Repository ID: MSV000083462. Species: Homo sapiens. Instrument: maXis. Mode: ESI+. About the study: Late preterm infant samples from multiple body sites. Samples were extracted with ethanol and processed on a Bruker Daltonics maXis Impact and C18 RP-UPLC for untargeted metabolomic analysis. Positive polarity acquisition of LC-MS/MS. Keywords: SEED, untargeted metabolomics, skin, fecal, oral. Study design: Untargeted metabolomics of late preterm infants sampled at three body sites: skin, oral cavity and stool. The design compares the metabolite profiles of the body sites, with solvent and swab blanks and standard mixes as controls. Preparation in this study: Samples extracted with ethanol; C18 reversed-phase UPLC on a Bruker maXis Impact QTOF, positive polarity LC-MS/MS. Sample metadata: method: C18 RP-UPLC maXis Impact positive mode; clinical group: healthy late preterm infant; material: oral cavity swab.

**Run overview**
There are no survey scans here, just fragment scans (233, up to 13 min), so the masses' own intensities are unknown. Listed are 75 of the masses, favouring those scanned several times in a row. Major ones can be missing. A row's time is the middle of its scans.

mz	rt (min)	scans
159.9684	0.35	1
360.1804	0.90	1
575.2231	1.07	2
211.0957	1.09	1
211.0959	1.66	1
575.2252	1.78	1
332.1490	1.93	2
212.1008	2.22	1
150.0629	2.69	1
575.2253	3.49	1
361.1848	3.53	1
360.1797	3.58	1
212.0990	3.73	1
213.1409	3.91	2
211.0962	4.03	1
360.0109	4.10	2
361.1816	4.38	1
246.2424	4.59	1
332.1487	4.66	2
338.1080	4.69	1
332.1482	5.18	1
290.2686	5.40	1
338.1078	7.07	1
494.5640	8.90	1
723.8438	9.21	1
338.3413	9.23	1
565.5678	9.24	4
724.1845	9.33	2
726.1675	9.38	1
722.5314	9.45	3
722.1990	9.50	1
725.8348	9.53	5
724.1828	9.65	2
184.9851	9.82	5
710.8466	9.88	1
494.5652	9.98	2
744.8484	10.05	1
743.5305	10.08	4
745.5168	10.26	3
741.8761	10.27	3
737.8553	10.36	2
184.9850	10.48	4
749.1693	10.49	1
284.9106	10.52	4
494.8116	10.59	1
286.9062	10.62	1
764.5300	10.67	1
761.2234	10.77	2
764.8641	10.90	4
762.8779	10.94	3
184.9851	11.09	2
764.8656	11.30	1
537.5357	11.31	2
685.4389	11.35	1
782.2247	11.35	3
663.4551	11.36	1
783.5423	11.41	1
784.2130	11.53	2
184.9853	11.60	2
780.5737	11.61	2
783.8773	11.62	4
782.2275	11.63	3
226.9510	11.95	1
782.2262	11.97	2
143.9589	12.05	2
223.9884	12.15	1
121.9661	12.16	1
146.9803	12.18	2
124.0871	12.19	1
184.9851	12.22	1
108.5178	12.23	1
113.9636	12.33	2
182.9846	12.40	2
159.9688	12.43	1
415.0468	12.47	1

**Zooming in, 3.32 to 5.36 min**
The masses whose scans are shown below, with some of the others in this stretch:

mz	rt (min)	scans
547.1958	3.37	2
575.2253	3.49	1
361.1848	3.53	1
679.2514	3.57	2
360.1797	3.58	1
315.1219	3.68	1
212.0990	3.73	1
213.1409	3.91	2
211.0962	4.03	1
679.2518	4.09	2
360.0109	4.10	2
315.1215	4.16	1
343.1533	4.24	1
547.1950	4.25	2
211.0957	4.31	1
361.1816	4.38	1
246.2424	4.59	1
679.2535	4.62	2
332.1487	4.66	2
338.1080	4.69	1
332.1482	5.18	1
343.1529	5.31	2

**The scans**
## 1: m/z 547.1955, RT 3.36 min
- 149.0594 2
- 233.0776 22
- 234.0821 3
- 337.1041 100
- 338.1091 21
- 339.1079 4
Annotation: Ranked ion formulas (unconfirmed): C24H36O12P+, score 0.11.

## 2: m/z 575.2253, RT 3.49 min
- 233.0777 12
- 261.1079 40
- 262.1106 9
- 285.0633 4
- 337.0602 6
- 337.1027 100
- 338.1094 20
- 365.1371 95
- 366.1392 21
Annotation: Likely formula C31H36O9 ([M+Na]+, ion C31H36NaO9+). Confidence 0.80.
Annotated peaks: 233.0777 C11H14NaO4+; 261.1079 C13H18NaO4+; 285.0633 C12H13O8+; 337.1027 C18H18NaO5+

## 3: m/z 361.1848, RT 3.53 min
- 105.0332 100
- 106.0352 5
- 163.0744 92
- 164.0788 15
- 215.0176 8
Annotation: The ion is C20H26NO5+. What was isolated is the M+1 isotope of that ion. Confidence 0.92.

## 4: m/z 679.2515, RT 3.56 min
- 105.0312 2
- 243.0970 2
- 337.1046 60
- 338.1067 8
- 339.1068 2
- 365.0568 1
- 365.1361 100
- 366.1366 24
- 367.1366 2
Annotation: Best ion formula, uncertain: C38H40NaO10+. This ion alone may not settle the call. Confidence 0.88.

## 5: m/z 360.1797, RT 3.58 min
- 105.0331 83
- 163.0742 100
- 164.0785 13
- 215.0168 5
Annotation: [M+NH4]+ of C20H22O5; best candidate, uncertain: Di(propylene glycol) dibenzoate, CC(COCC(C)OC(=O)c1ccccc1)OC(=O)c1ccccc1. Confidence 0.63. Class: Benzene and substituted derivatives.
Annotated peaks: 105.0331 C7H5O+; 163.0742 C10H11O2+
Structure candidates for C20H22O5 [M+NH4]+, most likely first: Di(propylene glycol) dibenzoate, CC(COCC(C)OC(=O)c1ccccc1)OC(=O)c1ccccc1 63%; 2-(2-benzoyloxypropoxy)propyl benzoate, CC(COC(=O)c1ccccc1)OCC(C)OC(=O)c1ccccc1 14%; 2-(1-benzoyloxypropan-2-yloxy)propyl benzoate, CC(COC(=O)c1ccccc1)OC(C)COC(=O)c1ccccc1 6%; 3-(3-benzoyloxypropoxy)propyl benzoate, O=C(OCCCOCCCOC(=O)c1ccccc1)c1ccccc1 4%; not listed 13%

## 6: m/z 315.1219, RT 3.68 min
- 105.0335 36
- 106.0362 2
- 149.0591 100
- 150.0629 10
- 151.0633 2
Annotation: Likely Diethylene glycol dibenzoate, O=C(OCCOCCOC(=O)c1ccccc1)c1ccccc1 (C18H18O5, [M+H]+). This scan alone may not settle the call. Confidence 0.71.
Annotated peaks: 105.0335 C7H5O+ benzoyl; 149.0591 C9H9O2+
Structure candidates for C18H18O5 [M+H]+, most likely first: Diethylene glycol dibenzoate, O=C(OCCOCCOC(=O)c1ccccc1)c1ccccc1 71%; not listed 29%

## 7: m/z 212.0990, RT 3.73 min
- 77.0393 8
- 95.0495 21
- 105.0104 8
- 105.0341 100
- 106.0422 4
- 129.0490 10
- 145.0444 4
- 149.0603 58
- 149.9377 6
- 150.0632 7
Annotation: Best ion formula, uncertain: C11H15O4+. What was isolated is the M+1 isotope of that ion. Confidence 0.67.

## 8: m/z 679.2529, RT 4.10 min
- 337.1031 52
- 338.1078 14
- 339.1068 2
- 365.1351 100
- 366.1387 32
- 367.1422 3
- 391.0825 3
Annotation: Ranked ion formulas (unconfirmed): C40H39O10+, score 0.16.

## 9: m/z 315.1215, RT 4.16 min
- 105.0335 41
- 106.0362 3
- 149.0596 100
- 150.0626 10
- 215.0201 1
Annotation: Likely Diethylene glycol dibenzoate, O=C(OCCOCCOC(=O)c1ccccc1)c1ccccc1 (C18H18O5, [M+H]+). This scan alone may not settle the call. Confidence 0.74.
Annotated peaks: 105.0335 C7H5O+ benzoyl; 149.0596 C9H9O2+
Structure candidates for C18H18O5 [M+H]+, most likely first: Diethylene glycol dibenzoate, O=C(OCCOCCOC(=O)c1ccccc1)c1ccccc1 74%; not listed 26%

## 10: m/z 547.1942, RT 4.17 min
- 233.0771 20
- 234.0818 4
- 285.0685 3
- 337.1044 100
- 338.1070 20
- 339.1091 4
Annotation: Ranked ion formulas (unconfirmed): C26H31N2O11+, score 0.09.

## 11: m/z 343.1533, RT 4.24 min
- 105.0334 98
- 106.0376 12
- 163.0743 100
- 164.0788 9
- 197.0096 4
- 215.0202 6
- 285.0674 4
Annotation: [M+H]+ of C20H22O5; best candidate, uncertain: Di(propylene glycol) dibenzoate, CC(COCC(C)OC(=O)c1ccccc1)OC(=O)c1ccccc1. Confidence 0.61. Class: Benzene and substituted derivatives.
Annotated peaks: 105.0334 C7H5O+; 163.0743 C10H11O2+
Structure candidates for C20H22O5 [M+H]+, most likely first: Di(propylene glycol) dibenzoate, CC(COCC(C)OC(=O)c1ccccc1)OC(=O)c1ccccc1 61%; 2-(2-benzoyloxypropoxy)propyl benzoate, CC(COC(=O)c1ccccc1)OCC(C)OC(=O)c1ccccc1 11%; 3-(3-benzoyloxypropoxy)propyl benzoate, O=C(OCCCOCCCOC(=O)c1ccccc1)c1ccccc1 10%; 2-(1-benzoyloxypropan-2-yloxy)propyl benzoate, CC(COC(=O)c1ccccc1)OC(C)COC(=O)c1ccccc1 9%; not listed 9%

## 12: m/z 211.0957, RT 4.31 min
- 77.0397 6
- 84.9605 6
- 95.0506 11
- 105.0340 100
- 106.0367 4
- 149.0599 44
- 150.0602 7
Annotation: Likely 2-(2-Hydroxyethoxy)ethyl benzoate, O=C(OCCOCCO)c1ccccc1 (C11H14O4, [M+H]+). Confidence 0.75.
Annotated peaks: 77.0397 C6H5+ phenyl; 95.0506 C6H7O+; 105.0340 C7H5O+ benzoyl; 149.0599 C9H9O2+ (C2H6O2 lost)
Structure candidates for C11H14O4 [M+H]+, most likely first: 2-(2-Hydroxyethoxy)ethyl benzoate, O=C(OCCOCCO)c1ccccc1 75%; not listed 25%

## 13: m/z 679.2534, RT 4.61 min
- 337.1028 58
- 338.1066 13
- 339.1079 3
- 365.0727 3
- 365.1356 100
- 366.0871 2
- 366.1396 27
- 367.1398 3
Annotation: Ranked ion formulas (unconfirmed): C33H43O15+, score 0.09.

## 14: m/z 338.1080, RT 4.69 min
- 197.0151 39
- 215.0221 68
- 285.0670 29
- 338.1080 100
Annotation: Best ion formula, uncertain: C18H18NaO5+. What was isolated is the M+1 isotope of that ion.

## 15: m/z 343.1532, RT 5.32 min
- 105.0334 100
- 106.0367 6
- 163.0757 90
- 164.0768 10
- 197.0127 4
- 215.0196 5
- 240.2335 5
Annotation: [M+H]+ of C20H22O5; best candidate, uncertain: Di(propylene glycol) dibenzoate, CC(COCC(C)OC(=O)c1ccccc1)OC(=O)c1ccccc1. Confidence 0.60. Class: Benzene and substituted derivatives.
Annotated peaks: 105.0334 C7H5O+; 163.0757 C10H11O2+
Structure candidates for C20H22O5 [M+H]+, most likely first: Di(propylene glycol) dibenzoate, CC(COCC(C)OC(=O)c1ccccc1)OC(=O)c1ccccc1 60%; 2-(2-benzoyloxypropoxy)propyl benzoate, CC(COC(=O)c1ccccc1)OCC(C)OC(=O)c1ccccc1 11%; 3-(3-benzoyloxypropoxy)propyl benzoate, O=C(OCCCOCCCOC(=O)c1ccccc1)c1ccccc1 10%; 2-(1-benzoyloxypropan-2-yloxy)propyl benzoate, CC(COC(=O)c1ccccc1)OC(C)COC(=O)c1ccccc1 9%; not listed 10%

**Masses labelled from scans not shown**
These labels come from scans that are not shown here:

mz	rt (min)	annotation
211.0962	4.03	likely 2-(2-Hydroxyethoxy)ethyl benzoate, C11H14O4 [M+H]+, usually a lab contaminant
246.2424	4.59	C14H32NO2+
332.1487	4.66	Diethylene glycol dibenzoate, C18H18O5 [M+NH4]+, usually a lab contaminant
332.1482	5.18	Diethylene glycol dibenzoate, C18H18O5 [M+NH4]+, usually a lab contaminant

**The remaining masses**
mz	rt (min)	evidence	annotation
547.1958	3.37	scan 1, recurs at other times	no label (perhaps background, or a peak's tail)
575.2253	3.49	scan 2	probably C31H36O9 [M+Na]+
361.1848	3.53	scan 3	perhaps an isotope peak of C20H26NO5+
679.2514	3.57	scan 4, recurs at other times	tentatively C38H40NaO10+ (perhaps background, or a peak's tail)
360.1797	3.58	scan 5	tentatively Di(propylene glycol) dibenzoate, C20H22O5 [M+NH4]+, usually a lab contaminant
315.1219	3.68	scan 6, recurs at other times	likely Diethylene glycol dibenzoate, C18H18O5 [M+H]+, usually a lab contaminant (perhaps background, or a peak's tail)
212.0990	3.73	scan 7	perhaps an isotope peak of C11H15O4+
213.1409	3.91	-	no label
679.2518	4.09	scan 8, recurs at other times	no label (perhaps background, or a peak's tail)
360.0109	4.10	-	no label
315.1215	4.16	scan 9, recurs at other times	likely Diethylene glycol dibenzoate, C18H18O5 [M+H]+, usually a lab contaminant (perhaps background, or a peak's tail)
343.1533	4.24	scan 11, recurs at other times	tentatively Di(propylene glycol) dibenzoate, C20H22O5 [M+H]+, usually a lab contaminant (perhaps background, or a peak's tail)
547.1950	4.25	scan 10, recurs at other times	no label (perhaps background, or a peak's tail)
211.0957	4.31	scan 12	likely 2-(2-Hydroxyethoxy)ethyl benzoate, C11H14O4 [M+H]+, usually a lab contaminant
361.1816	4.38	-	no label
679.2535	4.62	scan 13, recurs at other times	no label (perhaps background, or a peak's tail)
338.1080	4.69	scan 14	perhaps an isotope peak of C18H18NaO5+
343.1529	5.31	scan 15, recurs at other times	tentatively Di(propylene glycol) dibenzoate, C20H22O5 [M+H]+, usually a lab contaminant (perhaps background, or a peak's tail)